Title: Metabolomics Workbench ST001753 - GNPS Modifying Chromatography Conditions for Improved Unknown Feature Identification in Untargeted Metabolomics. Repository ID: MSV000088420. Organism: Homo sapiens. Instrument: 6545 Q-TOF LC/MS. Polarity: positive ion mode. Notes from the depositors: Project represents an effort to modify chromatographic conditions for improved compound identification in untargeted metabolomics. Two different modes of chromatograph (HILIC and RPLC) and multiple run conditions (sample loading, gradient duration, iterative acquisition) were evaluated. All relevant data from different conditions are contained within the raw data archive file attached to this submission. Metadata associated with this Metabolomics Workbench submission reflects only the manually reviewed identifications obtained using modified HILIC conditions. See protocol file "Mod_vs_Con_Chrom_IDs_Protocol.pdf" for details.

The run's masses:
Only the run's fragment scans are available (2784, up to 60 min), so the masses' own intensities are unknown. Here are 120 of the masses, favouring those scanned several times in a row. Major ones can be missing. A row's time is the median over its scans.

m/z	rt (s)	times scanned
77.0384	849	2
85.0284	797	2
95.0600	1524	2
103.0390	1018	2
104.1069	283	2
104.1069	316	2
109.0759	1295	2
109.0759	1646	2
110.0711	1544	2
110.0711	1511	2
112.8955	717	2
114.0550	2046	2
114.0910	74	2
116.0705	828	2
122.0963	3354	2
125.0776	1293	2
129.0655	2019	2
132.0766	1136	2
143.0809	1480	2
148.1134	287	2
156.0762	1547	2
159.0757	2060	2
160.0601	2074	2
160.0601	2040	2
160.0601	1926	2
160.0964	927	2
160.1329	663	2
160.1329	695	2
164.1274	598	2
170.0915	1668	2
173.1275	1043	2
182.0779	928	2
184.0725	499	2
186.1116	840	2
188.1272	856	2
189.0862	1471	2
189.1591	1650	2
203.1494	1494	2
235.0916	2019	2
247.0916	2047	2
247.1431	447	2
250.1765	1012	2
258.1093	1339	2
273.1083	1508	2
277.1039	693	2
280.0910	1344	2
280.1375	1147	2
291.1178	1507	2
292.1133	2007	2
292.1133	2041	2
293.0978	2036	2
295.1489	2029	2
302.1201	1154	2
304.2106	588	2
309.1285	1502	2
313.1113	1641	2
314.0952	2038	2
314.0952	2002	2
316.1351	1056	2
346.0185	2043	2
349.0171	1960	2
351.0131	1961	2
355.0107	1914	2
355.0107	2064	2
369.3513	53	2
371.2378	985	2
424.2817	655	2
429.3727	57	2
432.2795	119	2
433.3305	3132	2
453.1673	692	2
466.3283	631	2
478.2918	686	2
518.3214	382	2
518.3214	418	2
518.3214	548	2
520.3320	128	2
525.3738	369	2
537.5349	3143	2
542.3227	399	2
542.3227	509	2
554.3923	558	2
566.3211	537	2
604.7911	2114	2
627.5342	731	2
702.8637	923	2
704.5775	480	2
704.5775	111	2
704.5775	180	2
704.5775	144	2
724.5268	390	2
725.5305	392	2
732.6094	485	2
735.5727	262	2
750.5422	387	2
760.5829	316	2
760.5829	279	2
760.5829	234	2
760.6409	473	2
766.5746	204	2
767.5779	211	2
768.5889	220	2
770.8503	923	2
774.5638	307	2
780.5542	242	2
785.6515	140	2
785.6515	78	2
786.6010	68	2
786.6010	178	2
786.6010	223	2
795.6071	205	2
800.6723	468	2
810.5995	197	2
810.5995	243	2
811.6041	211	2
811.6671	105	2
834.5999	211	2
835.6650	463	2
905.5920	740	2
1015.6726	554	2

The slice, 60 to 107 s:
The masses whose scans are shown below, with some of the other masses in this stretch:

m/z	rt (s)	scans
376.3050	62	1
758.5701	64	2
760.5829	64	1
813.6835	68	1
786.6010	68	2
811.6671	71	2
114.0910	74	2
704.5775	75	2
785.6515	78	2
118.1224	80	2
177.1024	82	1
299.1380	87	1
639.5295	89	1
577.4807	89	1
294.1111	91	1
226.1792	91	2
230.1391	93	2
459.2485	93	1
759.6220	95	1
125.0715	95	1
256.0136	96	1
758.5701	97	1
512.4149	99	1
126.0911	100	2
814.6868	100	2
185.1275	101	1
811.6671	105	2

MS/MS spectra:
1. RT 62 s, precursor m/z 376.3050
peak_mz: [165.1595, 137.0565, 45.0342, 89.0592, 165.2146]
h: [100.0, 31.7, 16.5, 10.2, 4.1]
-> By mass alone: 89.0592 C4H9O2+, 45.0342 C2H5O+.

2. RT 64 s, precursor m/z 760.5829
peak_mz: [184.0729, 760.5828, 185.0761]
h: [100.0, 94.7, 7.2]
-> C42H83NO8P+; most likely C42H82NO8P as [M+H]+. No structure assigned. (p = 0.98). Class: Glycerophospholipids.
Peaks: 184.0729: C5H15NO4P+; 760.5828: C42H83NO8P+ (precursor)

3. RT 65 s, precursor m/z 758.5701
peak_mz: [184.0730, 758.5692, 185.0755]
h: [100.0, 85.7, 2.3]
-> C42H81NO8P+; most likely C42H80NO8P as [M+H]+. No structure assigned. (p = 0.94).
Peaks: 184.0730: C5H15NO4P+; 758.5692: C42H81NO8P+ (precursor)

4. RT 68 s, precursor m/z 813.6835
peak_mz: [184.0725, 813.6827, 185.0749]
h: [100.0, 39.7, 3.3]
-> Level 3: SM 42:2;O2 | C47H93N2O6P | [M+H]+.
Peaks: 184.0725: C5H15NO4P+; 813.6827: C47H94N2O6P+ (precursor)

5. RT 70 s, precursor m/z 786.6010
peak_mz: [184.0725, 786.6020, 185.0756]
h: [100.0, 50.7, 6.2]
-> Best ion formula, uncertain: C44H85NO8P+. (p = 0.87). Class: Glycerophospholipids.
Peaks: 184.0725: C5H15NO4P+; 786.6020: C44H85NO8P+ (precursor)

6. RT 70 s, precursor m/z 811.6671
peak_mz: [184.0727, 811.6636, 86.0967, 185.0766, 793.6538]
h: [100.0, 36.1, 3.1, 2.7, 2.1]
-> Level 3: SM 42:3;O2 | C47H91N2O6P | [M+H]+.
Peaks: 184.0727: C5H15NO4P+; 811.6636: C47H92N2O6P+ (precursor)

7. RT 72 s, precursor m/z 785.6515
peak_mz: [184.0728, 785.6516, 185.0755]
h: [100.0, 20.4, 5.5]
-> [M+H]+ of SM 40:2;O2, C45H89N2O6P (rule-based lipid annotation).
Peaks: 184.0728: C5H15NO4P+; 785.6516: C45H90N2O6P+ (precursor)

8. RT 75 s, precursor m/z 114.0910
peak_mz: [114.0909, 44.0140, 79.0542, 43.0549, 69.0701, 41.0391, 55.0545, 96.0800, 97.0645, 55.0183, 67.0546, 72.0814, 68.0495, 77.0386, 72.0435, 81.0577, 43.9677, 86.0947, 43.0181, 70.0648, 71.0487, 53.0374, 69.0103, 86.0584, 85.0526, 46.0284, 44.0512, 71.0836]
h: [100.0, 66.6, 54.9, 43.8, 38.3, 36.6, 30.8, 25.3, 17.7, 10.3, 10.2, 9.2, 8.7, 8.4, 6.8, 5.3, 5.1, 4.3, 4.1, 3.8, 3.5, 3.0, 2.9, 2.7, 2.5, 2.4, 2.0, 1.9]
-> Likely Caprolactam, OC1=NCCCCC1 (C6H11NO, [M+H]+). (p = 0.75). Class: Lactams.
Peaks: 41.0391: C3H5+ loss of C3H7NO; 43.0181: C2H3O+ loss of C4H9N; 43.0549: C3H7+ loss of C3H5NO; 44.0140: CH2NO+ loss of C5H10; 53.0374: C4H5+ loss of C2H7NO; 55.0183: C3H3O+ loss of C3H9N; 55.0545: C4H7+ loss of C2H5NO; 67.0546: C5H7+ loss of CH5NO; 68.0495: C4H6N+ loss of C2H6O; 69.0701: C5H9+ loss of CH3NO; 70.0648: C4H8N+ loss of C2H4O; 71.0487: C4H7O+ loss of C2H5N; 72.0435: C3H6NO+ loss of C3H6; 72.0814: C4H10N+ loss of C2H2O; 79.0542: C6H7+ loss of H2O + NH3; 96.0800: C6H10N+ loss of H2O; 97.0645: C6H9O+ loss of NH3; 114.0909: C6H12NO+ (precursor)
Ranked candidates for C6H11NO [M+H]+: 75% Caprolactam, OC1=NCCCCC1; 3% Cyclohexanone oxime, ON=C1CCCCC1; 22% something else

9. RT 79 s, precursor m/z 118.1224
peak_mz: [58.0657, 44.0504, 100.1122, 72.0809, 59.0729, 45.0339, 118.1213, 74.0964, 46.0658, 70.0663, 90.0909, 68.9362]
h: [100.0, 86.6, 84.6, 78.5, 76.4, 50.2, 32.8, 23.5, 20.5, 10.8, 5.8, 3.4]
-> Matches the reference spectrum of N,N-Diethylethanolamine. Formula C6H15NO, ion [M+H]+, structure CCN(CC)CCO. Isomers are not excluded. Class: Organic nitrogen compounds > Organonitrogen compounds.
Peaks: 44.0504: C2H6N+ loss of C4H10O; 45.0339: C2H5O+ loss of C4H11N; 46.0658: C2H8N+ loss of C4H8O; 58.0657: C3H8N+ loss of C3H8O; 72.0809: C4H10N+ loss of C2H6O; 74.0964: C4H12N+ loss of C2H4O; 100.1122: C6H14N+ loss of H2O; 118.1213: C6H16NO+ (precursor)

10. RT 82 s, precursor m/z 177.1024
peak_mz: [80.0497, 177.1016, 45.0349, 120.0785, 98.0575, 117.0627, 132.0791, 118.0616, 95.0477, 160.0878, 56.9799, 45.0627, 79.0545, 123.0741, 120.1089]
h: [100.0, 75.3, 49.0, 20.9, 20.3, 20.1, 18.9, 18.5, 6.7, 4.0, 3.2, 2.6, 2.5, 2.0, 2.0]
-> Composition C10H13N2O+; not identified further. This scan alone may not settle the call.

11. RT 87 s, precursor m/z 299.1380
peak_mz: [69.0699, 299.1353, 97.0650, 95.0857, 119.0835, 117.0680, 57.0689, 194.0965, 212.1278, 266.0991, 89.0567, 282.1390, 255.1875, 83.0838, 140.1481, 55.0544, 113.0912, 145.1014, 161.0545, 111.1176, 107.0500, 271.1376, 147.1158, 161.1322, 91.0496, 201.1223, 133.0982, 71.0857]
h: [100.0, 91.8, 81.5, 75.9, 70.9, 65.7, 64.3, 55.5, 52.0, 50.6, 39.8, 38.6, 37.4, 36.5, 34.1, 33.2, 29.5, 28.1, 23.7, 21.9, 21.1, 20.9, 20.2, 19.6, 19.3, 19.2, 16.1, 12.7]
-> Best ion formula, uncertain: C17H19N2O3+.

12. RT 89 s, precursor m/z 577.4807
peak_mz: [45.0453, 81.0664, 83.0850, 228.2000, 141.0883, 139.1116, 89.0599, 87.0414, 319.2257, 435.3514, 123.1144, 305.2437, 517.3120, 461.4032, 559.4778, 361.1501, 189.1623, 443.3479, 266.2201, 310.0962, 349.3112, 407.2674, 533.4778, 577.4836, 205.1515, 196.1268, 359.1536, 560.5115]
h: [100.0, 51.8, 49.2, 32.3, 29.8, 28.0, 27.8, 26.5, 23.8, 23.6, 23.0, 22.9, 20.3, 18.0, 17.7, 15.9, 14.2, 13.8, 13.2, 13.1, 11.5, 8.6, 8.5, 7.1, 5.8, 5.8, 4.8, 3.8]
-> By mass alone: 89.0599 C4H9O2+, 83.0850 C6H11+.

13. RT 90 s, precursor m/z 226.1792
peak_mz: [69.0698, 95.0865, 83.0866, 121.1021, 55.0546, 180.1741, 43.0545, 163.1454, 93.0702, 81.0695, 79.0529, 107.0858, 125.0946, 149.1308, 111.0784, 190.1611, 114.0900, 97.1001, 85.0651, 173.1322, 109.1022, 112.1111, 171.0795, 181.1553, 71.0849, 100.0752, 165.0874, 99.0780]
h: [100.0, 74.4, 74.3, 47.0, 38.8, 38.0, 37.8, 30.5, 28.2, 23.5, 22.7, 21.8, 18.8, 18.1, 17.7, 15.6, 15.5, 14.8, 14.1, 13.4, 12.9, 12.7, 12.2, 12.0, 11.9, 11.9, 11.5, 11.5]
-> Best ion formula, uncertain: C13H24NO2+. This scan alone may not settle the call.

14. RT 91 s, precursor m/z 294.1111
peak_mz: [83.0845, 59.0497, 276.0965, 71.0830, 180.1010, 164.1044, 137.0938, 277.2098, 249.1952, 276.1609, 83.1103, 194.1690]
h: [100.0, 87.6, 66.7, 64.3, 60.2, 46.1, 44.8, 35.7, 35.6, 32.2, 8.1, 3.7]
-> Composition C18H16NO3+; not identified further. This scan alone may not settle the call.

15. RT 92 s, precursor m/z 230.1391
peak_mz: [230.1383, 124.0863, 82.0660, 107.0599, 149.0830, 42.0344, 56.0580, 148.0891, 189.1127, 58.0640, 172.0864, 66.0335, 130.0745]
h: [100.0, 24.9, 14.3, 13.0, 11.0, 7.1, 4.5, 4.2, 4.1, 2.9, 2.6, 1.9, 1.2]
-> Composition C12H16N5+; not identified further. (p = 0.94). Class: Diazines.
Peaks: 42.0344: C2H4N+; 58.0640: C3H8N+; 66.0335: C4H4N+; 82.0660: C5H8N+; 107.0599: C6H7N2+; 124.0863: C6H10N3+; 172.0864: C10H10N3+ loss of C2H6N2; 189.1127: C10H13N4+ loss of C2H3N; 230.1383: C12H16N5+ (precursor)

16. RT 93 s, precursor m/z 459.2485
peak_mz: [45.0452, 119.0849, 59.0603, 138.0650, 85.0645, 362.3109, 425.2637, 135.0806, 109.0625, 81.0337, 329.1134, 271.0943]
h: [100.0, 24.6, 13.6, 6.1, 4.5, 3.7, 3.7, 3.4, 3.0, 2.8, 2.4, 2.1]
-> By mass alone: 119.0849 C9H11+, 59.0603 C2H7N2+.

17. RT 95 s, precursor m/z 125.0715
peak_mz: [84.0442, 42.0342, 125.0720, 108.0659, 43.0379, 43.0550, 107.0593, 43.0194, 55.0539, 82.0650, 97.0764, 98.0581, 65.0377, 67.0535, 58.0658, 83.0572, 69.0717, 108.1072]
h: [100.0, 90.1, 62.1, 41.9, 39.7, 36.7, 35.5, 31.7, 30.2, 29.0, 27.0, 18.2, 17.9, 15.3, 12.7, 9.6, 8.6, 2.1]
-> Best ion formula, uncertain: C6H9N2O+. The call may need more than this one scan. (p = 0.65).
Peaks: 42.0342: C2H4N+ loss of C4H5NO; 43.0550: C3H7+ loss of C3H2N2O; 55.0539: C4H7+ loss of C2H2N2O; 58.0658: C3H8N+ loss of C3HNO; 65.0377: C5H5+ loss of CH4N2O; 67.0535: C5H7+ loss of CH2N2O; 82.0650: C5H8N+ loss of HNCO; 84.0442: C4H6NO+ loss of C2H3N; 97.0764: C5H9N2+ loss of CO; 107.0593: C6H7N2+ loss of H2O; 125.0720: C6H9N2O+ (precursor)

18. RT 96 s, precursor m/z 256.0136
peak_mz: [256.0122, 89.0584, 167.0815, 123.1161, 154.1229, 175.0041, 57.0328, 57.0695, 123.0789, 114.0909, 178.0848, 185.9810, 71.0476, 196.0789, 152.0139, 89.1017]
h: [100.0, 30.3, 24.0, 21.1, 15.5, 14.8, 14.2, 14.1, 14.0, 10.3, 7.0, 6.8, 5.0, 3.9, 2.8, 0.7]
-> No annotation.

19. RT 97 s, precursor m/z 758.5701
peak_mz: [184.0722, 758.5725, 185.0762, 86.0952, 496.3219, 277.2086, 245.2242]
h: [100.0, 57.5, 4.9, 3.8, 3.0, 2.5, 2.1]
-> [M+H]+ of PC 34:2, C42H80NO8P (rule-based lipid annotation).
Peaks: 184.0722: C5H15NO4P+; 758.5725: C42H81NO8P+ (precursor)

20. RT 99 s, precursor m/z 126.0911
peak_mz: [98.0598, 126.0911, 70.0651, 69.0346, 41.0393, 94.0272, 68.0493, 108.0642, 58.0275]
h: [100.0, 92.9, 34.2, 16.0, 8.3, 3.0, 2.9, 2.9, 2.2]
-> Composition C7H12NO+; not identified further. May be an in-source fragment. (p = 1.00).
Peaks: 41.0393: C3H5+ loss of C4H7NO; 70.0651: C4H8N+ loss of C3H4O; 98.0598: C5H8NO+ loss of C2H4; 126.0911: C7H12NO+ (precursor)

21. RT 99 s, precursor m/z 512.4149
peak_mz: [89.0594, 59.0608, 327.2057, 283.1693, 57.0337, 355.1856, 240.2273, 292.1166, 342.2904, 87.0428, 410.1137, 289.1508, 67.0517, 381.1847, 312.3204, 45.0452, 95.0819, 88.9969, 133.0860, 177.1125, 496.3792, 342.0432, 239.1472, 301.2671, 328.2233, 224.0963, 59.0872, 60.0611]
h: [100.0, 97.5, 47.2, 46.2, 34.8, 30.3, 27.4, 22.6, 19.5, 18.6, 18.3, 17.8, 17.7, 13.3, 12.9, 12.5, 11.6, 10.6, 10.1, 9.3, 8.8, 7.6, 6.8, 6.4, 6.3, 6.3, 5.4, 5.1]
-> C26H58NO8+; most likely C26H54O8 as [M+NH4]+. No structure assigned. Much of the strong signal is not assigned to this ion.

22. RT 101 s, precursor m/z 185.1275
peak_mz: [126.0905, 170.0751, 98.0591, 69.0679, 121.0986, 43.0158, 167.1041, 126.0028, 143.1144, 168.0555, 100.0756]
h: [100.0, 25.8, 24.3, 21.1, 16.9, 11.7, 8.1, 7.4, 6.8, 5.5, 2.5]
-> Tentatively N-[3-(2-oxopyrrolidin-1-yl)propyl]acetamide, CC(=O)NCCCN1CCCC1=O (C9H16N2O2, [M+H]+). (p = 0.60).
Peaks: 98.0591: C5H8NO+ loss of C4H9NO; 126.0905: C7H12NO+ loss of C2H5NO
Ranked candidates for C9H16N2O2 [M+H]+: 60% N-[3-(2-oxopyrrolidin-1-yl)propyl]acetamide, CC(=O)NCCCN1CCCC1=O; 40% something else

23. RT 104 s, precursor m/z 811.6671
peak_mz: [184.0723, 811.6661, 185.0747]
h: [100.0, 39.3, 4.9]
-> Lipid SM 42:3;O2 (C47H91N2O6P, [M+H]+); chains and positions are not fixed. (p = 1.00).
Peaks: 184.0723: C5H15NO4P+; 811.6661: C47H92N2O6P+ (precursor)

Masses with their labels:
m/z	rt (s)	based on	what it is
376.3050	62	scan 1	unassigned
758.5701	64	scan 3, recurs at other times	probably C42H80NO8P [M+H]+ (perhaps background, or a peak's tail)
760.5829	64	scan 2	probably C42H82NO8P [M+H]+
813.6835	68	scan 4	SM 42:2;O2, C47H93N2O6P [M+H]+
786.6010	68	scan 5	tentatively C44H85NO8P+
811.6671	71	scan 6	SM 42:3;O2, C47H91N2O6P [M+H]+
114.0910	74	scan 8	likely Caprolactam, C6H11NO [M+H]+, usually a lab contaminant
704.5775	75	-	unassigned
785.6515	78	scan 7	SM 40:2;O2, C45H89N2O6P [M+H]+
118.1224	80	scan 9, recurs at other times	putatively N,N-Diethylethanolamine, C6H15NO [M+H]+, usually a lab contaminant (perhaps background, or a peak's tail)
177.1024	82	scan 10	probably C10H13N2O+
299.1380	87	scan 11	tentatively C17H19N2O3+
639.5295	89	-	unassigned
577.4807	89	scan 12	unassigned
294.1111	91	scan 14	probably C18H16NO3+
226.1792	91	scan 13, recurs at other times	tentatively C13H24NO2+ (perhaps background, or a peak's tail)
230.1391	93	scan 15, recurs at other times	C12H16N5+ (perhaps background, or a peak's tail)
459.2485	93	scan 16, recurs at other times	unassigned (perhaps background, or a peak's tail)
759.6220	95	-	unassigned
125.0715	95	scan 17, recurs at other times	tentatively C6H9N2O+ (perhaps background, or a peak's tail)
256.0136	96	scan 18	unassigned
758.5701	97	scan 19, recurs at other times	PC 34:2, C42H80NO8P [M+H]+ (perhaps background, or a peak's tail)
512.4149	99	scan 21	probably C26H54O8 [M+NH4]+ (the spectrum may be mixed)
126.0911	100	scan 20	C7H12NO+
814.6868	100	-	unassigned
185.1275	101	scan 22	tentatively N-[3-(2-oxopyrrolidin-1-yl)propyl]acetamide, C9H16N2O2 [M+H]+
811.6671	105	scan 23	SM 42:3;O2, C47H91N2O6P [M+H]+